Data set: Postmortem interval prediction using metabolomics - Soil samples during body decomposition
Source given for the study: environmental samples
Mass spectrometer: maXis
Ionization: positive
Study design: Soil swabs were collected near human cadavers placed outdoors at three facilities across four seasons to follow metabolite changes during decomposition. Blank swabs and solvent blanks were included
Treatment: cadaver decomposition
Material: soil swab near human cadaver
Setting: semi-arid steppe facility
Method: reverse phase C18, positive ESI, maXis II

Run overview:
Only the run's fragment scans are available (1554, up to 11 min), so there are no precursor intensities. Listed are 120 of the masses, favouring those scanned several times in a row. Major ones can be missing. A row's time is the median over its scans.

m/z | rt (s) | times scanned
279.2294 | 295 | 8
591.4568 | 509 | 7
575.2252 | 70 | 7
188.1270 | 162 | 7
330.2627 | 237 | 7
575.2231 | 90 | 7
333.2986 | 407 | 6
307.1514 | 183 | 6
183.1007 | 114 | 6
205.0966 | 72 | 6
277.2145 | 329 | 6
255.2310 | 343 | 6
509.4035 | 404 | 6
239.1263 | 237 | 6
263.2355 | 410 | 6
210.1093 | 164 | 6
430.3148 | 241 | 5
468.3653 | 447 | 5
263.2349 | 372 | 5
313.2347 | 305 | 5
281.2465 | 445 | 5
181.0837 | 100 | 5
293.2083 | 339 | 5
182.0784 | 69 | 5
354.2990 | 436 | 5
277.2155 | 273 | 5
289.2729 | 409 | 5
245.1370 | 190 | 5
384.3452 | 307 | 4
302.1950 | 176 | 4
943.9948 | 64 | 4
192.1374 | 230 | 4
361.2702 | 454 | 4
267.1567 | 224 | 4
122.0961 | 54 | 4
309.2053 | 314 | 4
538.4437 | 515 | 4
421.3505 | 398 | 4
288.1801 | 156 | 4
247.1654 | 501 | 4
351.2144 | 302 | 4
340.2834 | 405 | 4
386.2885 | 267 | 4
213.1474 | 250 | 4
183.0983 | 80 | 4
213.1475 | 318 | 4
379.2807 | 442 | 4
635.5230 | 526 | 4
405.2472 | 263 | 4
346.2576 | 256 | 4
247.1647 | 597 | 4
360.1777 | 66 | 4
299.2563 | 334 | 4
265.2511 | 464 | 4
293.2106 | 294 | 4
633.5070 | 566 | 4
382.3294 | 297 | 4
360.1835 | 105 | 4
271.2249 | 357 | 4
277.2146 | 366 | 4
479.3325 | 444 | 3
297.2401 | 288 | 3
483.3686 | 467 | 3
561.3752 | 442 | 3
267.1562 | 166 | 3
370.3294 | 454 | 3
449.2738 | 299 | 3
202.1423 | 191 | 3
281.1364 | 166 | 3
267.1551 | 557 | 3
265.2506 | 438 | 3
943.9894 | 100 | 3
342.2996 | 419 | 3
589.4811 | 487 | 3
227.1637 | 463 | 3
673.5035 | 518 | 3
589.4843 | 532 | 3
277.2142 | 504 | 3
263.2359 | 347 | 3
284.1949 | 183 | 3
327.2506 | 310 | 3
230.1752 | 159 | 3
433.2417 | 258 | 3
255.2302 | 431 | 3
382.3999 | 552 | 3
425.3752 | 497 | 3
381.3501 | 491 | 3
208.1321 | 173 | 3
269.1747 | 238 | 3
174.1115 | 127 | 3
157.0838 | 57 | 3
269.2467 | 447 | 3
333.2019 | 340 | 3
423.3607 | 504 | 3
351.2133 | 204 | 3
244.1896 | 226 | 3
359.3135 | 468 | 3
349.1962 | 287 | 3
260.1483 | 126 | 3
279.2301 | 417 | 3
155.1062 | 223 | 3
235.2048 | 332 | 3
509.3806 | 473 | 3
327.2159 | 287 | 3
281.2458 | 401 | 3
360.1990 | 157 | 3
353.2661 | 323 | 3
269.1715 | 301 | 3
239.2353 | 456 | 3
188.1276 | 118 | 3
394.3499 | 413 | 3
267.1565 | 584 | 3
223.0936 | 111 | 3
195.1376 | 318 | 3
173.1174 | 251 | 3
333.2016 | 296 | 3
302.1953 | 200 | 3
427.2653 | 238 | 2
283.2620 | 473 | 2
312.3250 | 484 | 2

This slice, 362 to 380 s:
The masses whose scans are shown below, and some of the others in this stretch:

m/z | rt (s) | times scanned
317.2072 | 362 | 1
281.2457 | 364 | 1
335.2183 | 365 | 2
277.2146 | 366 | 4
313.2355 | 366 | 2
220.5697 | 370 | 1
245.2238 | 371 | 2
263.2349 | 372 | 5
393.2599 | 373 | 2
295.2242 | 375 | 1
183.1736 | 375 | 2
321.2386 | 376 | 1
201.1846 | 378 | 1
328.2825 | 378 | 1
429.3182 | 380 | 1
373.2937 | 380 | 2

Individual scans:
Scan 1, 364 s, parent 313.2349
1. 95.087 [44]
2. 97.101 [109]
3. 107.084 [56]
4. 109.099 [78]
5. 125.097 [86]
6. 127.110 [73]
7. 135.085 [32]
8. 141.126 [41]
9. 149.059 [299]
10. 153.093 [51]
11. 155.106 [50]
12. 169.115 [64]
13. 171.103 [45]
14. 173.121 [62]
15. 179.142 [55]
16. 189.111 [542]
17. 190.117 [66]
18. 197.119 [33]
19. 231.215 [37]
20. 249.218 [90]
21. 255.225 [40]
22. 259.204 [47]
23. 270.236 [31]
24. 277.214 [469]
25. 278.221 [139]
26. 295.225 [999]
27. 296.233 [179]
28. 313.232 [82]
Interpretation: Composition C18H33O4+; not identified further.
Peak assignments: 295.225 C18H31O3+; 277.214 C18H29O2+; 259.204 C18H27O+; 189.111 C9H17O4+; 179.142 C12H19O+; 171.103 C9H15O3+; 155.106 C9H15O2+; 149.059 C9H9O2+; 141.126 C9H17O+; 127.110 C8H15O+; 125.097 C8H13O+; 107.084 C8H11+; 97.101 C7H13+; 95.087 C7H11+

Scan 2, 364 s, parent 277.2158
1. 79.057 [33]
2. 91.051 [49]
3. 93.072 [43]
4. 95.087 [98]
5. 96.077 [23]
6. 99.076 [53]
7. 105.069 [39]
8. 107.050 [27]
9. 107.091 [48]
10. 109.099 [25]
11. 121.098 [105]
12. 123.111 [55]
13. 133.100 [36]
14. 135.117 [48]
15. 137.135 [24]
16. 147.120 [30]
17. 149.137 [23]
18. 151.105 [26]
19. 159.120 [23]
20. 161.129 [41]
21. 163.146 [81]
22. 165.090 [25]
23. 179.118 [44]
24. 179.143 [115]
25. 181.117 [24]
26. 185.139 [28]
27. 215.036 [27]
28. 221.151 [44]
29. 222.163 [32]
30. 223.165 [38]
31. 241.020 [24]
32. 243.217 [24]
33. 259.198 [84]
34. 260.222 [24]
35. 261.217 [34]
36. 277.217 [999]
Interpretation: Composition C18H29O2+; not identified further.

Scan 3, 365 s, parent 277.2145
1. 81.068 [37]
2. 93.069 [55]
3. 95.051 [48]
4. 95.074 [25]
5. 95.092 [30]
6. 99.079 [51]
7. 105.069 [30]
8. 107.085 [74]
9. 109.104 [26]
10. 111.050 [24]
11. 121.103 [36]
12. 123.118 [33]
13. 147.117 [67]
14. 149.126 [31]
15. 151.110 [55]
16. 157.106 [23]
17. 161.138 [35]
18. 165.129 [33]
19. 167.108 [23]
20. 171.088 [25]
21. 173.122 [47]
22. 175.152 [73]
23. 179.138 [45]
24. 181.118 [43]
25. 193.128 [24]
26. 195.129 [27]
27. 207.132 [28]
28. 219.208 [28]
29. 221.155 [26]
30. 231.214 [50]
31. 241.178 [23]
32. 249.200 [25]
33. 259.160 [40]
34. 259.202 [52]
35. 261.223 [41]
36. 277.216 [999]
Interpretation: Best ion formula, uncertain: C18H29O2+.

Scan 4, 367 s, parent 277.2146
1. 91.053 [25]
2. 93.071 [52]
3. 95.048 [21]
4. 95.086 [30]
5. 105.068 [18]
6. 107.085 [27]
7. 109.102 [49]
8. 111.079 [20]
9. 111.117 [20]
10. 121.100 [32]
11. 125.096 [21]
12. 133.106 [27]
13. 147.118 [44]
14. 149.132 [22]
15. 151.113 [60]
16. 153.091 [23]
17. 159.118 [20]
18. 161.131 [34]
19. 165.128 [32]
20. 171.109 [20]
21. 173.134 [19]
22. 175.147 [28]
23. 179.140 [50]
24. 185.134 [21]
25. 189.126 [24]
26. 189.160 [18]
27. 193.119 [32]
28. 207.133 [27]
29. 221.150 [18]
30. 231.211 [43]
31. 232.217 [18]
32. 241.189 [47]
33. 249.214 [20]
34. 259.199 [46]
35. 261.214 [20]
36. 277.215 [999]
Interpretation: Composition C18H29O2+; not identified further.
Peak assignments: 277.215 C18H29O2+ precursor; 231.211 C17H27+; 189.126 C13H17O+; 175.147 C13H19+; 173.134 C13H17+; 165.128 C11H17O+; 161.131 C12H17+; 159.118 C12H15+; 153.091 C9H13O2+; 151.113 C10H15O+; 149.132 C11H17+; 147.118 C11H15+; 125.096 C8H13O+; 121.100 C9H13+; 111.117 C8H15+; 111.079 C7H11O+; 109.102 C8H13+; 107.085 C8H11+; 105.068 C8H9+; 95.086 C7H11+; 95.048 C6H7O+; 93.071 C7H9+; 91.053 C7H7+

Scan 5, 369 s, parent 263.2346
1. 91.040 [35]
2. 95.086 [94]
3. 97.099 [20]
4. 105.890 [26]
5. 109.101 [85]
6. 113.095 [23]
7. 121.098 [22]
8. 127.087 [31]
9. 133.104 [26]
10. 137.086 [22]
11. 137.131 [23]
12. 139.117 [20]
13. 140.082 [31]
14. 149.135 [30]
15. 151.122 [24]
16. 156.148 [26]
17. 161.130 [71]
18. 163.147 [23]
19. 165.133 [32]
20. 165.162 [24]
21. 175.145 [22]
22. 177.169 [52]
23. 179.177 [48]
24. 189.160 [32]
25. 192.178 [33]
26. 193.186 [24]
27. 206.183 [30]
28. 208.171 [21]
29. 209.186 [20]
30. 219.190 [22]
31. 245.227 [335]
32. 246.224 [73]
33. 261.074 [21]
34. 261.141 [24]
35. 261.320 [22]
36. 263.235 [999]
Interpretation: Composition C18H31O+; not identified further.
Peak assignments: 263.235 C18H31O+ precursor; 245.227 C18H29+; 165.162 C12H21+; 163.147 C12H19+; 137.131 C10H17+; 113.095 C7H13O+; 109.101 C8H13+; 95.086 C7H11+

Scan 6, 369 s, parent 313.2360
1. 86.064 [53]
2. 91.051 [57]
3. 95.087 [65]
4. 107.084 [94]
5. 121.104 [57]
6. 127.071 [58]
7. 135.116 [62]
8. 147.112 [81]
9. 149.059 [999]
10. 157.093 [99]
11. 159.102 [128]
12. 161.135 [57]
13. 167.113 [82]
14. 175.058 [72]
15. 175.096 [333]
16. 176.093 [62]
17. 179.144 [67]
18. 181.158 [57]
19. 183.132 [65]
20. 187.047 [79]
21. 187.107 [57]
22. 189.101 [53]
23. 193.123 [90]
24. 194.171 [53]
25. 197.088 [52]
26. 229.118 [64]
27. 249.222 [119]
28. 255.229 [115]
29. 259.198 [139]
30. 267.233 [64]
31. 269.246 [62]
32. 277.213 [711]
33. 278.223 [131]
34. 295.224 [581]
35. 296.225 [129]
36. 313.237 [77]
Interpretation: Best ion formula, uncertain: C18H33O4+.
Peak assignments: 313.237 C18H33O4+ precursor; 295.224 C18H31O3+; 277.213 C18H29O2+; 269.246 C17H33O2+; 267.233 C17H31O2+; 255.229 C16H31O2+; 249.222 C17H29O+; 181.158 C12H21O+; 179.144 C12H19O+; 175.096 C8H15O4+; 159.102 C8H15O3+; 149.059 C9H9O2+; 135.116 C10H15+; 107.084 C8H11+; 95.087 C7H11+

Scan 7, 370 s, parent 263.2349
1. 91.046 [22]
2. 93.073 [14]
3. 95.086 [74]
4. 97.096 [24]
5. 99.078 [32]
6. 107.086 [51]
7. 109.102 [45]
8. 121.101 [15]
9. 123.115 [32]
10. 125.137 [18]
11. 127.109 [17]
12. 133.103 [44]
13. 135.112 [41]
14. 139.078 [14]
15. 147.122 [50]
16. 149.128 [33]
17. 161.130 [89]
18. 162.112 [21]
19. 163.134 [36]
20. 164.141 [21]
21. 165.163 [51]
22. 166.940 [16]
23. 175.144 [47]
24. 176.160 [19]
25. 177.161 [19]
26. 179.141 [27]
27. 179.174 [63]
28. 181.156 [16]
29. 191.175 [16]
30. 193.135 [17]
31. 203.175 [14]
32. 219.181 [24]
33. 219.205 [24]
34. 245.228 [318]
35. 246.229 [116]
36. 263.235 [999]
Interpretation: Composition C18H31O+; not identified further.
Peak assignments: 263.235 C18H31O+ precursor; 245.228 C18H29+; 179.141 C12H19O+; 165.163 C12H21+; 133.103 C10H13+; 121.101 C9H13+; 109.102 C8H13+; 107.086 C8H11+; 95.086 C7H11+

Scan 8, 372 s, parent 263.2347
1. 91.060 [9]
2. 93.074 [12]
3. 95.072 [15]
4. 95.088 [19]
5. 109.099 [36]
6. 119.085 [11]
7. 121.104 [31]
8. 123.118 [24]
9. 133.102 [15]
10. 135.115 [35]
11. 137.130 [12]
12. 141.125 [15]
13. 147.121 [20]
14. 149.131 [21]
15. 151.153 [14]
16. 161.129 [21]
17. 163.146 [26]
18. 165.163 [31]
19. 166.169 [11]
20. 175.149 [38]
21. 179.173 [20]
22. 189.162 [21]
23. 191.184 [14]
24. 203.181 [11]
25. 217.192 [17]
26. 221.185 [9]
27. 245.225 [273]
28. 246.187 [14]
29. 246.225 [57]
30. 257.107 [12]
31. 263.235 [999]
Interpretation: Composition C18H31O+; not identified further.
Peak assignments: 263.235 C18H31O+ precursor; 245.225 C18H29+; 189.162 C14H21+; 175.149 C13H19+; 165.163 C12H21+; 163.146 C12H19+; 149.131 C11H17+; 135.115 C10H15+; 133.102 C10H13+; 123.118 C9H15+; 119.085 C9H11+; 109.099 C8H13+

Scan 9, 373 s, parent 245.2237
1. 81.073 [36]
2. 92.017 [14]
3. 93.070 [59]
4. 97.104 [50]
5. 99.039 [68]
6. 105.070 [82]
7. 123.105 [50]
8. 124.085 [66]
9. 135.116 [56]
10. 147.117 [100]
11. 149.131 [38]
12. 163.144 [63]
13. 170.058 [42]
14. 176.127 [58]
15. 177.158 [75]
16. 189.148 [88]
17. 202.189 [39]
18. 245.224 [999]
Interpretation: Best ion formula, uncertain: C18H29+. Another ion of the same compound would help confirm this.

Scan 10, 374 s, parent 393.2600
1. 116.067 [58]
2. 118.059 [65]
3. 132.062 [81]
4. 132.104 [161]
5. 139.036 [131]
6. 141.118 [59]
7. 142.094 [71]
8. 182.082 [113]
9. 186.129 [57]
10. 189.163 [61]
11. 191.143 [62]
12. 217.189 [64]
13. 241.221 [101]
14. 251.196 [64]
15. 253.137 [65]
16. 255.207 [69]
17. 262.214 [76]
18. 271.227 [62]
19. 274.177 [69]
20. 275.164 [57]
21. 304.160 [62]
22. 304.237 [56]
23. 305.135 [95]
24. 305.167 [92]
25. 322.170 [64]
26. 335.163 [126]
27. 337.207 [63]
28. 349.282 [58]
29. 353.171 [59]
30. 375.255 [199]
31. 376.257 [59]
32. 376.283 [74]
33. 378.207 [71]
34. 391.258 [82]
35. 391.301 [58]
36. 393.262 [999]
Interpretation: Best ion formula, uncertain: C23H37O5+. Another ion of the same compound would help confirm this.

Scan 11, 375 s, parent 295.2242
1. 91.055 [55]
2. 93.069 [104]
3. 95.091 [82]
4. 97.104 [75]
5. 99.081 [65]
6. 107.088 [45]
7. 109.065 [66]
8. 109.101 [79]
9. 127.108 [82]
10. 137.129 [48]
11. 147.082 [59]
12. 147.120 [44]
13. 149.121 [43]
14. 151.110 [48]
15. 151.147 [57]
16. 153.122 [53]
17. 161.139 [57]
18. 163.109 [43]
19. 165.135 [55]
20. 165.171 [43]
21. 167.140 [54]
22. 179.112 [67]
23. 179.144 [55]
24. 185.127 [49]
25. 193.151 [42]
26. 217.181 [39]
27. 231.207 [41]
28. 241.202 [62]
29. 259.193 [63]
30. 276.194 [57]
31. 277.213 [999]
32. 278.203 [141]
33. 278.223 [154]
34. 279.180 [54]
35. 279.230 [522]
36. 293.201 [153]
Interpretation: Composition C18H31O3+; not identified further.
Peak assignments: 277.213 C18H29O2+; 179.144 C12H19O+; 151.147 C11H19+; 151.110 C10H15O+; 147.082 C10H11O+; 109.101 C8H13+; 109.065 C7H9O+; 99.081 C6H11O+; 93.069 C7H9+; 91.055 C7H7+

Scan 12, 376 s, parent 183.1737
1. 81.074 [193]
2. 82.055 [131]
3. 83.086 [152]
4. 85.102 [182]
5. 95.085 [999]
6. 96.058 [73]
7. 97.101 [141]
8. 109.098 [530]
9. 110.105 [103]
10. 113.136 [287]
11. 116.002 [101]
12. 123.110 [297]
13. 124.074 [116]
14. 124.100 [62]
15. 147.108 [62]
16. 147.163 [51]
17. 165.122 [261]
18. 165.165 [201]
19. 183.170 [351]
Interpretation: Likely formula C12H22O ([M+H]+, ion C12H23O+).

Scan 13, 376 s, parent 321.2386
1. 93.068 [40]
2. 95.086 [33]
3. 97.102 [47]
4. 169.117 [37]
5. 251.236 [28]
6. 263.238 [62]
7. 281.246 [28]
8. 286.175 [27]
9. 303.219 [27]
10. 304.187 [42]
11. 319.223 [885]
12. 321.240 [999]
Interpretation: Best ion formula, uncertain: C20H33O3+. May be an in-source fragment.

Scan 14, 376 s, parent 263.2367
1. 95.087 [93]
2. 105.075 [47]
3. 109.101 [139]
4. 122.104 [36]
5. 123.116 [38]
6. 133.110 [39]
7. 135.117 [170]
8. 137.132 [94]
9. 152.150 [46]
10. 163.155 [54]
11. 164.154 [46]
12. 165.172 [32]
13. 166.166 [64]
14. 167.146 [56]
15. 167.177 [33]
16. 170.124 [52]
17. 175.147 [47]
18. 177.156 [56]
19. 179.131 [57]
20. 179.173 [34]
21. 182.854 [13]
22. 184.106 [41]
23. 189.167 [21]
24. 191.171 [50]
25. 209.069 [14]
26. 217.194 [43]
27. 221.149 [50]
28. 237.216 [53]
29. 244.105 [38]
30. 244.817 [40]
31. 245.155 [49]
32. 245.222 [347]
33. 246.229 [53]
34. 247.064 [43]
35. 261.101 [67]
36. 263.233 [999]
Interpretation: Neutral losses: C2H6O to 217.194. By mass alone: 95.087 C7H11+.

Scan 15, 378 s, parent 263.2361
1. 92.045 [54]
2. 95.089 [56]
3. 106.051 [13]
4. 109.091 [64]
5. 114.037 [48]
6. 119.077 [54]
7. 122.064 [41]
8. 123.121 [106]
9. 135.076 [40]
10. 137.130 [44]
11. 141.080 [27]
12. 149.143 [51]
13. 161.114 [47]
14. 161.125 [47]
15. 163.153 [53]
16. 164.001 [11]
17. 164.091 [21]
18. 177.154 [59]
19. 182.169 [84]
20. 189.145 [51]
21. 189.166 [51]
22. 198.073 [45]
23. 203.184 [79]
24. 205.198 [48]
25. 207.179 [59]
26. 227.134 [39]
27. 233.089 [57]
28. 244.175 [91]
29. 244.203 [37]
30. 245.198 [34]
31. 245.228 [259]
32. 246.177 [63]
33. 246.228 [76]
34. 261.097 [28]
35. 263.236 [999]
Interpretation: Best ion formula, uncertain: C18H31O+. May be an in-source fragment.

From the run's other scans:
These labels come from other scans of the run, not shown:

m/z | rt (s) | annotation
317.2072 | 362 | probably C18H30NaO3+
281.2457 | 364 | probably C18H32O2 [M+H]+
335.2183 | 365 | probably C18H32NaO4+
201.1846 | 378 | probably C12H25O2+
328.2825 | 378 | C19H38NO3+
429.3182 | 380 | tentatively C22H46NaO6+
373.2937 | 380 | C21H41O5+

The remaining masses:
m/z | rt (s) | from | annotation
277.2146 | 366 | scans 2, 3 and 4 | probably C18H29O2+
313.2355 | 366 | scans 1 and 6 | C18H33O4+
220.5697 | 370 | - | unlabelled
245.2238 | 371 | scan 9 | tentatively C18H29+
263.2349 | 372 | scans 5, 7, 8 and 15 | C18H31O+
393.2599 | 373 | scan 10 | tentatively C23H37O5+
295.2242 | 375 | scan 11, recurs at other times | C18H31O3+ (perhaps background, or a peak's tail)
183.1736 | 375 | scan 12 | probably C12H22O [M+H]+
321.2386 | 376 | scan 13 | tentatively C20H33O3+